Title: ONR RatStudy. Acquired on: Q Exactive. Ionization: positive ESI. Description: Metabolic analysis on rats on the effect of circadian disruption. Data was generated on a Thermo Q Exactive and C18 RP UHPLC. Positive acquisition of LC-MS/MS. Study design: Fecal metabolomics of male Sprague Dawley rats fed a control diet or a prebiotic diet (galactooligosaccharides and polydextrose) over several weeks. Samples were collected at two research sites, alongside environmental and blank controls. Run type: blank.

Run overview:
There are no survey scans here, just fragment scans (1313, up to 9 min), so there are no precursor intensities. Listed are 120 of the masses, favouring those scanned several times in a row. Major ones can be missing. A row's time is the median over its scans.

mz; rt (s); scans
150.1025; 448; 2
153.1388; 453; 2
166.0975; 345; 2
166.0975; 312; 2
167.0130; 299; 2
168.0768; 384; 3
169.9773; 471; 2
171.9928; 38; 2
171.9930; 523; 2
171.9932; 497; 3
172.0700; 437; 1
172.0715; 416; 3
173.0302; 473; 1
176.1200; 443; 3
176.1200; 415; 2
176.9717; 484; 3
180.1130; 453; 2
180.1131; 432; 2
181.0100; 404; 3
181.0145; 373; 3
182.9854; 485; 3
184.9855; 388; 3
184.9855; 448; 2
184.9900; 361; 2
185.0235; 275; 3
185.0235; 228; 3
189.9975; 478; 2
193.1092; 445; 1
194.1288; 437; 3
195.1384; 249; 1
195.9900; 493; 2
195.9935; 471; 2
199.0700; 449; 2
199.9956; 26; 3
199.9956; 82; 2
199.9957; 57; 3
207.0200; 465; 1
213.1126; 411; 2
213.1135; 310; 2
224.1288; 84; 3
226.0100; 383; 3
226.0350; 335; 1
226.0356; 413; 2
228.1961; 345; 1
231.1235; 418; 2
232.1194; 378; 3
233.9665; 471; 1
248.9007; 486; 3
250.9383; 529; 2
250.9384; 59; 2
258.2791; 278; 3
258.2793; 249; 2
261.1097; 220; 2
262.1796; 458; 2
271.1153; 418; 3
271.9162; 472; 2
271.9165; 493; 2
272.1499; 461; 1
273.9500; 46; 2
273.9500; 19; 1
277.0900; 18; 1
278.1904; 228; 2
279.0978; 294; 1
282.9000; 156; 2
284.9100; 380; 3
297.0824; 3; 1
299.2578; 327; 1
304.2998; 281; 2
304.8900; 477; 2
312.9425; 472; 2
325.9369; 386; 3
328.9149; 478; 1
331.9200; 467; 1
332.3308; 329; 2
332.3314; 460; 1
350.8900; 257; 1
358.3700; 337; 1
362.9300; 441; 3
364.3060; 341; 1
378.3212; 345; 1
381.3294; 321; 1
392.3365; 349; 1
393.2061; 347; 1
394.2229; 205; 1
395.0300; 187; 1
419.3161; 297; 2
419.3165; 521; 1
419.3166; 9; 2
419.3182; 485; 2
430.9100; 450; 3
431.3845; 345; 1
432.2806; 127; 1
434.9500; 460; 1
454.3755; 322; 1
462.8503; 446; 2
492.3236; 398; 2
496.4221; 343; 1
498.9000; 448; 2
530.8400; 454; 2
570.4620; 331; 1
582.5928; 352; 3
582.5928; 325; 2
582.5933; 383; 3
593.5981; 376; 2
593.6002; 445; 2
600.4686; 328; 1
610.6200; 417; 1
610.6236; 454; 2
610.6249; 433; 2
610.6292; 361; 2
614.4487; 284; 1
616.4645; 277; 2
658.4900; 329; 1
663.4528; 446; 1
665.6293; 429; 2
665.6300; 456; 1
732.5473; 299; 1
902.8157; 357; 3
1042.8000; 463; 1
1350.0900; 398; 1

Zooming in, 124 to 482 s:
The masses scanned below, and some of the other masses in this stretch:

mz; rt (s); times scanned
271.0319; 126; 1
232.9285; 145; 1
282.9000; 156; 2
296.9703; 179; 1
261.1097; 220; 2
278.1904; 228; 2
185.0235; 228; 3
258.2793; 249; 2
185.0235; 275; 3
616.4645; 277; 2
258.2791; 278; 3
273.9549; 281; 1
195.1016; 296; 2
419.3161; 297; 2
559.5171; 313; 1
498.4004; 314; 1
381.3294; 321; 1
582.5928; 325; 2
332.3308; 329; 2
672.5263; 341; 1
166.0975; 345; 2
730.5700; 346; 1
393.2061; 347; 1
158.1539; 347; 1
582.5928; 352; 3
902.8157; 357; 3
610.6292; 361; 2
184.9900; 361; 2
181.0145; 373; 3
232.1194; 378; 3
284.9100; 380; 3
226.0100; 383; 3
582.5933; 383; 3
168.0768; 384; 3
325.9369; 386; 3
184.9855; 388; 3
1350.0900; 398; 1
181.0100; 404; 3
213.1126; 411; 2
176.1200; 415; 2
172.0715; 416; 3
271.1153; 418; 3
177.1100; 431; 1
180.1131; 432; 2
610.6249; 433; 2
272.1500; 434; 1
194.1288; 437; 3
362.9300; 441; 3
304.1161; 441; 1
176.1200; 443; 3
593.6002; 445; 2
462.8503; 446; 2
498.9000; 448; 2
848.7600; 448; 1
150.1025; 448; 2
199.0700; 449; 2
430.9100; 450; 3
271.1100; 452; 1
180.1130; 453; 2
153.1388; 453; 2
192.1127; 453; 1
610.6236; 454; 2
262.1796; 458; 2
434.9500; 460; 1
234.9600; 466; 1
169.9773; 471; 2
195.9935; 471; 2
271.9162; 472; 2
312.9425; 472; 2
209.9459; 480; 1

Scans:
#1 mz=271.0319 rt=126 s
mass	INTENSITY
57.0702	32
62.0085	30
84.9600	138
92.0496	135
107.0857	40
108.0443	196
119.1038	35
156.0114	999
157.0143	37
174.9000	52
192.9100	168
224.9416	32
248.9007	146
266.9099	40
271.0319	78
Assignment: [M+H]+ of C9H10N4O2S2, probably sulfamethizole, Cc1nnc(NS(=O)(=O)c2ccc(N)cc2)s1. Confidence 0.78. Class: Benzene and substituted derivatives.
Possible structures for C9H10N4O2S2 [M+H]+ (probability): sulfamethizole, Cc1nnc(NS(=O)(=O)c2ccc(N)cc2)s1: 78% | Cc1nsc(NS(=O)(=O)c2ccc(N)cc2)n1: 7% | other: 15%
Peak formulas, by exact mass: 271.0319: C9H11N4O2S2+ precursor | 156.0114: C6H6NO2S+ from *S(=O)(=O)c1ccc(N)cc1 | 108.0443: C6H6NO+ | 92.0496: C6H6N+ from *c1ccc(N)cc1

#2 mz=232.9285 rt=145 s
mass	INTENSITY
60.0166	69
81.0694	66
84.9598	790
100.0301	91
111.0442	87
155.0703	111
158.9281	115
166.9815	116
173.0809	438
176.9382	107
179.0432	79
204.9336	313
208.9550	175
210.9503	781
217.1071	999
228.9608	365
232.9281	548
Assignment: Reads as inorganic or metal-containing ion. Confidence 0.80.

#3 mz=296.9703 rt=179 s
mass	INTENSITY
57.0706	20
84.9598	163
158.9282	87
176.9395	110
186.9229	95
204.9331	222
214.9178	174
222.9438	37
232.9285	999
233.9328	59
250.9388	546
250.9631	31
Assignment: Reads as inorganic or metal-containing ion. Confidence 0.80.

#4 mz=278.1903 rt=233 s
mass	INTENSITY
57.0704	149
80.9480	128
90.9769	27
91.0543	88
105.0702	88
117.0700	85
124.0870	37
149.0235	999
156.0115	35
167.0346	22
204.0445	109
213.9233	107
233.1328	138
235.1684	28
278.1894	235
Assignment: Composition C20H24N+; not identified further. Much of the strong signal is not assigned to this ion.

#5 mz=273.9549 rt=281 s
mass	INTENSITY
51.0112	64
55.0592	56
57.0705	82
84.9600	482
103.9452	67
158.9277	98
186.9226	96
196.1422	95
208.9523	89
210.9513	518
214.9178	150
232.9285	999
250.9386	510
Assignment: Reads as inorganic or metal-containing ion. Confidence 0.80.

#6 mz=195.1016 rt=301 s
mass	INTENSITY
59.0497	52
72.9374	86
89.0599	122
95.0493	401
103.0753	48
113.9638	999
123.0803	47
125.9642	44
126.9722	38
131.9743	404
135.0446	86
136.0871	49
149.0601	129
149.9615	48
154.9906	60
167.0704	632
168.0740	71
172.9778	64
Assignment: C11H15O3+; most likely C11H14O3 as [M+H]+. No structure assigned.

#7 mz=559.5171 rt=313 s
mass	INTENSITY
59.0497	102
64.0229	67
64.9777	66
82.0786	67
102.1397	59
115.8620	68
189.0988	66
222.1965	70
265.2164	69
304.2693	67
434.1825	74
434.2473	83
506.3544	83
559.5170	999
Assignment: Composition C34H68N2NaO2+; not identified further. Another ion of the same compound would help confirm this.

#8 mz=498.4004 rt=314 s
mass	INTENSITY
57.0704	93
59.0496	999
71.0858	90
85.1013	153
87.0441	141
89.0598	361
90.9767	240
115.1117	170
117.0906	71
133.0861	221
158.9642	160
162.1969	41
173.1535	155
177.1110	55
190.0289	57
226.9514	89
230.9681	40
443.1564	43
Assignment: C25H56NO8+; most likely C25H52O8 as [M+NH4]+. No structure assigned. Confidence 0.74. Class: Organooxygen compounds.
Peak formulas, by exact mass: 173.1535: C10H21O2+ | 133.0861: C6H13O3+ | 117.0906: C6H13O2+ | 115.1117: C7H15O+ | 89.0598: C4H9O2+ | 87.0441: C4H7O2+ | 85.1013: C6H13+ | 71.0858: C5H11+ | 59.0496: C3H7O+ | 57.0704: C4H9+

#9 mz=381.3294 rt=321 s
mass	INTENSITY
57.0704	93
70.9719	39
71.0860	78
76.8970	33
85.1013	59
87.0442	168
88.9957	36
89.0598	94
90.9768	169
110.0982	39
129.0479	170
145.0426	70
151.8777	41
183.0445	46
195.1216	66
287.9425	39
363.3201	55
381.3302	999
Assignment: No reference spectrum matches. Formula: undetermined. Precursor loses H2O to 363.3201. By mass alone: 89.0598 C4H9O2+, 87.0442 C4H7O2+, 85.1013 C6H13+, 71.0860 C5H11+, 57.0704 C4H9+.

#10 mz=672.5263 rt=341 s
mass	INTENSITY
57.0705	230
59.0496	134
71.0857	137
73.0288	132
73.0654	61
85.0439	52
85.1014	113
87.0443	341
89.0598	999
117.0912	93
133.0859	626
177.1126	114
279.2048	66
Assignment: [M+NH4]+ of C34H70O11; a weak lead is CCCCCCCCCCCCCCOCCOCCOCCOCCOCCOCCOCCOCCOCCOCCO or something close to it. Confidence 0.59. Class: Organooxygen compounds.
Peak formulas, by exact mass: 177.1126: C8H17O4+ | 133.0859: C6H13O3+ | 117.0912: C6H13O2+ | 89.0598: C4H9O2+ | 87.0443: C4H7O2+ | 85.1014: C6H13+ | 73.0654: C4H9O+ | 73.0288: C3H5O2+ | 71.0857: C5H11+ | 59.0496: C3H7O+ | 57.0705: C4H9+

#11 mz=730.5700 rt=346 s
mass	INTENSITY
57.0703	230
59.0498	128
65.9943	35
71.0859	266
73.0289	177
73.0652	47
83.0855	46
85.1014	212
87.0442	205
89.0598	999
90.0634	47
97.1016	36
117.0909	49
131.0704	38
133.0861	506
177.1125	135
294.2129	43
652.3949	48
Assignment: [M+NH4]+ of C37H76O12; a weak lead is CCCCCCCCCCCCCCCOCCOCCOCCOCCOCCOCCOCCOCCOCCOCCOCCO or something close to it. Confidence 0.50.
Peak formulas, by exact mass: 177.1125: C8H17O4+ | 133.0861: C6H13O3+ | 117.0909: C6H13O2+ | 89.0598: C4H9O2+ | 87.0442: C4H7O2+ | 85.1014: C6H13+ | 83.0855: C6H11+ | 73.0652: C4H9O+ | 73.0289: C3H5O2+ | 71.0859: C5H11+ | 59.0498: C3H7O+ | 57.0703: C4H9+

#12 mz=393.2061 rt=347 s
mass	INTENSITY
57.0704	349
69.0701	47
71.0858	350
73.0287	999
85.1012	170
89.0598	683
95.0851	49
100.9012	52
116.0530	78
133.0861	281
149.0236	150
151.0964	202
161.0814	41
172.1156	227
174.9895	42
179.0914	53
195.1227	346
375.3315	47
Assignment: Tentative composition C18H37N2OS3+. Much of the strong signal is not assigned to this ion.

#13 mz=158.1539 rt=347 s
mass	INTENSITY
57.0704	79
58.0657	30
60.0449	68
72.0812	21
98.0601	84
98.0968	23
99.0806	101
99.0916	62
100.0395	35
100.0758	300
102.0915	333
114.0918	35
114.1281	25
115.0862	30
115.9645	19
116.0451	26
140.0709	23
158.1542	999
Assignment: C9H20NO+; most likely C9H19NO as [M+H]+. No structure assigned. Confidence 0.90.
Possible structures for C9H19NO [M+H]+ (probability): N,N-dibutylformamide, CCCCN(C=O)CCCC: 8% | N-heptylacetamide, CCCCCCCNC(C)=O: 5% | 3-methyl-N-propylpentanamide, CCCNC(=O)CC(C)CC: 5% | other: 82%
Peak formulas, by exact mass: 158.1542: C9H20NO+ precursor | 114.1281: C7H16N+ (C2H4O lost) | 114.0918: C6H12NO+ (C3H8 lost) | 102.0915: C5H12NO+ (C4H8 lost) | 100.0758: C5H10NO+ (C4H10 lost) | 99.0806: C6H11O+ (C3H9N lost) | 98.0968: C6H12N+ (C3H8O lost) | 72.0812: C4H10N+ (C5H10O lost) | 60.0449: C2H6NO+ (C7H14 lost) | 58.0657: C3H8N+ | 57.0704: C4H9+

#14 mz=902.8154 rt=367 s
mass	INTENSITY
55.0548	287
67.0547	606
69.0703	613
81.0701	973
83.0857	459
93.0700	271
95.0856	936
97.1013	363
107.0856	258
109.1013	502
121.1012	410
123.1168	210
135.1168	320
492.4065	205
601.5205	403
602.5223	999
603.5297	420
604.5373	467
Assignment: Composition C57H108NO6+; not identified further. Confidence 1.00. Class: Glycerolipids.
Peak formulas, by exact mass: 601.5205: C39H69O4+ | 492.4065: C30H54NO4+ | 135.1168: C10H15+ | 123.1168: C9H15+ | 121.1012: C9H13+ | 109.1013: C8H13+ | 107.0856: C8H11+ | 97.1013: C7H13+ | 95.0856: C7H11+ | 93.0700: C7H9+ | 83.0857: C6H11+ | 81.0701: C6H9+ | 69.0703: C5H9+ | 67.0547: C5H7+ | 55.0548: C4H7+

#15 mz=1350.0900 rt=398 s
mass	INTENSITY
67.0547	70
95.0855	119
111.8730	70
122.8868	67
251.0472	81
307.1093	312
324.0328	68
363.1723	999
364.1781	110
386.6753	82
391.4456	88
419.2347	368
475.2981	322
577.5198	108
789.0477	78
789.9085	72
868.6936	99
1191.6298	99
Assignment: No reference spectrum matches. Formula: undetermined. By mass alone: 95.0855 C7H11+, 67.0547 C5H7+.

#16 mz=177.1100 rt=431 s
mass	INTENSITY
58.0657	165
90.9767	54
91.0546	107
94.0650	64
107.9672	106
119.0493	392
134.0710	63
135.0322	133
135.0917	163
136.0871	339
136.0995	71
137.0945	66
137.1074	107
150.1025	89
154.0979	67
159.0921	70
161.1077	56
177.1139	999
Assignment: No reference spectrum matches. Formula: undetermined. By mass alone: 94.0650 C6H8N+, 58.0657 C3H8N+.

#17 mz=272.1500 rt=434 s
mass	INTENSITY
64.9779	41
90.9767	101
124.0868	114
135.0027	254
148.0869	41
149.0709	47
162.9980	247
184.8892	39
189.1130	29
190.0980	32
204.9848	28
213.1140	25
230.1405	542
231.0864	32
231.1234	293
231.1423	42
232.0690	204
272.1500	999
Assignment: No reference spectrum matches. Formula: undetermined. Precursor loses C2H2O to 230.1405. By mass alone: 148.0869 C8H10N3+, 124.0868 C6H10N3+.

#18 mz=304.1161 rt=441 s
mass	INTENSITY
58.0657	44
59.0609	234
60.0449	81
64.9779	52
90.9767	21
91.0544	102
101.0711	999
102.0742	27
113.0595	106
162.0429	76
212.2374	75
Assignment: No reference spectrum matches. Formula: undetermined. By mass alone: 101.0711 C4H9N2O+, 91.0544 C7H7+, 60.0449 C2H6NO+, 59.0609 C2H7N2+.

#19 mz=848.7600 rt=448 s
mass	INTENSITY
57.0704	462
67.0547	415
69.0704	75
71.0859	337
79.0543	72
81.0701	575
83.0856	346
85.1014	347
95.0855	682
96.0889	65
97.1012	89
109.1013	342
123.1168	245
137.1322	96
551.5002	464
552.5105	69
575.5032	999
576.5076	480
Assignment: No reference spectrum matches. Formula: undetermined. By mass alone: 137.1322 C10H17+, 123.1168 C9H15+, 109.1013 C8H13+, 97.1012 C7H13+, 95.0855 C7H11+, 85.1014 C6H13+, 83.0856 C6H11+, 81.0701 C6H9+, 79.0543 C6H7+, 71.0859 C5H11+, 69.0704 C5H9+, 67.0547 C5H7+, 57.0704 C4H9+.

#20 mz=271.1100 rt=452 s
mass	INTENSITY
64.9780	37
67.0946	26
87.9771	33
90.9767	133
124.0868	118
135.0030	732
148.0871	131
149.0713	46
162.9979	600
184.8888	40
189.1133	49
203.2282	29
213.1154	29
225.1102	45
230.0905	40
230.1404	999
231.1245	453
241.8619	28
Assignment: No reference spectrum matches. Formula: undetermined.

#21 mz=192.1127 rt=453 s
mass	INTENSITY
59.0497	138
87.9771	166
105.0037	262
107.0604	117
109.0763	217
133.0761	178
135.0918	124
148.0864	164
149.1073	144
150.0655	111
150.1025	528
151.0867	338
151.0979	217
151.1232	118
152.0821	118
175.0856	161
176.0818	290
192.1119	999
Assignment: Tentative composition C10H14N3O+. Confidence 0.81.
Peak formulas, by exact mass: 192.1119: C10H14N3O+ precursor | 176.0818: C9H10N3O+ (CH4 lost) | 152.0821: C7H10N3O+ (C3H4 lost) | 151.0867: C8H11N2O+ (C2H3N lost) | 150.1025: C8H12N3+ (C2H2O lost) | 150.0655: C7H8N3O+ (C3H6 lost) | 149.1073: C9H13N2+ (HNCO lost) | 148.0864: C8H10N3+ (C2H4O lost) | 135.0918: C8H11N2+ (C2H3NO lost) | 133.0761: C8H9N2+ (C2H5NO lost) | 109.0763: C6H9N2+ (C4H5NO lost) | 107.0604: C6H7N2+ (C4H7NO lost) | 59.0497: C3H7O+

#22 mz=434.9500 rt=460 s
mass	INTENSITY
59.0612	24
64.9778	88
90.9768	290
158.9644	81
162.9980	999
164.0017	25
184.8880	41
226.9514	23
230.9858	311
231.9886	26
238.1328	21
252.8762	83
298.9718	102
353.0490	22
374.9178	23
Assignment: Reads as inorganic or metal-containing ion. Confidence 0.80.

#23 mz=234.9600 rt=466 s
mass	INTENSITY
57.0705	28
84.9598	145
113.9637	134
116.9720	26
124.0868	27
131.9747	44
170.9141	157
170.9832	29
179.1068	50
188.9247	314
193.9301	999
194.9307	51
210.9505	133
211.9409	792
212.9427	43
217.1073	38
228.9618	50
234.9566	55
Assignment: Reads as inorganic or metal-containing ion. Confidence 0.80.

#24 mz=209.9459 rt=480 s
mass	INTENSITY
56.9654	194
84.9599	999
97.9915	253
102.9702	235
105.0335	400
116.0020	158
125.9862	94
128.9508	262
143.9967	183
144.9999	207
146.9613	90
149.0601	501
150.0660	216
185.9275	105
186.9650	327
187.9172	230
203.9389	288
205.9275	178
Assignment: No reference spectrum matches. Formula: undetermined.

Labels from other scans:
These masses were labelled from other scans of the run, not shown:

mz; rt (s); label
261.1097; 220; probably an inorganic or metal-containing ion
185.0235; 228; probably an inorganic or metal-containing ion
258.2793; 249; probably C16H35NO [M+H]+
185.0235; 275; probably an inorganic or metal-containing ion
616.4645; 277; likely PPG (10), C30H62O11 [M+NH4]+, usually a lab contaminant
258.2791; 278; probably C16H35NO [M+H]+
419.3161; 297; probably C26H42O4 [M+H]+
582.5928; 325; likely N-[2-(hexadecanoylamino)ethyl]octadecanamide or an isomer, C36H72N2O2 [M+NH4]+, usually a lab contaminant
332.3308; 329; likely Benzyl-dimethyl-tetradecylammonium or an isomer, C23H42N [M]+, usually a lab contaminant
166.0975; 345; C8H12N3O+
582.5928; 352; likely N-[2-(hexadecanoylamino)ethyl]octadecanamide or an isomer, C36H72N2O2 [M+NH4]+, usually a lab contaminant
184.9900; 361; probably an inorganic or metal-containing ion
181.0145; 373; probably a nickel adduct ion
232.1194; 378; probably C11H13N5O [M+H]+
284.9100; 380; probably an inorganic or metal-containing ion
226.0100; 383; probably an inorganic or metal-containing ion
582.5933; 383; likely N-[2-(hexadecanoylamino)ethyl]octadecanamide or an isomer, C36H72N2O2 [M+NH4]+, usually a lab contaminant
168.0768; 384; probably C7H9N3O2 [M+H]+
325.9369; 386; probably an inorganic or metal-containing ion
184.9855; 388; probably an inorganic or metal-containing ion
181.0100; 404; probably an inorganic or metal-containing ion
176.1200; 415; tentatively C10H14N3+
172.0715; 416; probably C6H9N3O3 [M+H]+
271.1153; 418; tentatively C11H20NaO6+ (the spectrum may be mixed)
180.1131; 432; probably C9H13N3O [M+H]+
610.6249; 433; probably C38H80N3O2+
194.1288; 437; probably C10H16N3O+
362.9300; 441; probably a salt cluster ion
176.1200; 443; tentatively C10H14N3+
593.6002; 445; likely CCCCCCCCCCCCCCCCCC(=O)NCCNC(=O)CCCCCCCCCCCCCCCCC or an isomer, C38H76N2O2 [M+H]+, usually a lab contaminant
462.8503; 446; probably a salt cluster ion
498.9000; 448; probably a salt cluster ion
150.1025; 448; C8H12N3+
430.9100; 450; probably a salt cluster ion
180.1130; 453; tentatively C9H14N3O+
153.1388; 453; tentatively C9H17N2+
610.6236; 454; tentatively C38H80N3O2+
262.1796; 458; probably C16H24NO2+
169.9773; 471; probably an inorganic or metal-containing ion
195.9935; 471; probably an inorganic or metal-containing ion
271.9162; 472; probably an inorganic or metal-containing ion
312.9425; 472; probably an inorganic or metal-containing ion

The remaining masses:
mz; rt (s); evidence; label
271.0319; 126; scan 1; likely sulfamethizole, C9H10N4O2S2 [M+H]+, often an added standard
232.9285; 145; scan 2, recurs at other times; probably an inorganic or metal-containing ion (perhaps background, or a peak's tail)
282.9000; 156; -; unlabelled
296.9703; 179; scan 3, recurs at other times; probably an inorganic or metal-containing ion (perhaps background, or a peak's tail)
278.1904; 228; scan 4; probably C20H24N+ (the spectrum may be mixed)
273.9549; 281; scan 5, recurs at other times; probably an inorganic or metal-containing ion (perhaps background, or a peak's tail)
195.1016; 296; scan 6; probably C11H14O3 [M+H]+
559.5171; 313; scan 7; probably C34H68N2NaO2+
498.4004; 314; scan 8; probably C25H52O8 [M+NH4]+, in a PEG-type series, so probably a contaminant
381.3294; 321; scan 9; unlabelled
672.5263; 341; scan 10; tentatively CCCCCCCCCCCCCCOCCOCCOCCOCCOCCOCCOCCOCCOCCOCCO or an isomer, C34H70O11 [M+NH4]+, usually a lab contaminant
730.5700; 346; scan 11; tentatively CCCCCCCCCCCCCCCOCCOCCOCCOCCOCCOCCOCCOCCOCCOCCOCCO or an isomer, C37H76O12 [M+NH4]+, usually a lab contaminant
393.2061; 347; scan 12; tentatively C18H37N2OS3+ (the spectrum may be mixed)
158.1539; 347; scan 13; probably C9H19NO [M+H]+
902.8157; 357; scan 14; C57H108NO6+
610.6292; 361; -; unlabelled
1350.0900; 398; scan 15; unlabelled
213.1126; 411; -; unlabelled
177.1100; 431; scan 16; unlabelled
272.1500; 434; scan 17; unlabelled
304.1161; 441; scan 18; unlabelled
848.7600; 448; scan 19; unlabelled
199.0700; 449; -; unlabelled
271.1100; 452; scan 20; unlabelled
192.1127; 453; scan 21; tentatively C10H14N3O+
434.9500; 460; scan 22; probably an inorganic or metal-containing ion
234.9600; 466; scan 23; probably an inorganic or metal-containing ion
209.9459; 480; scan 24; unlabelled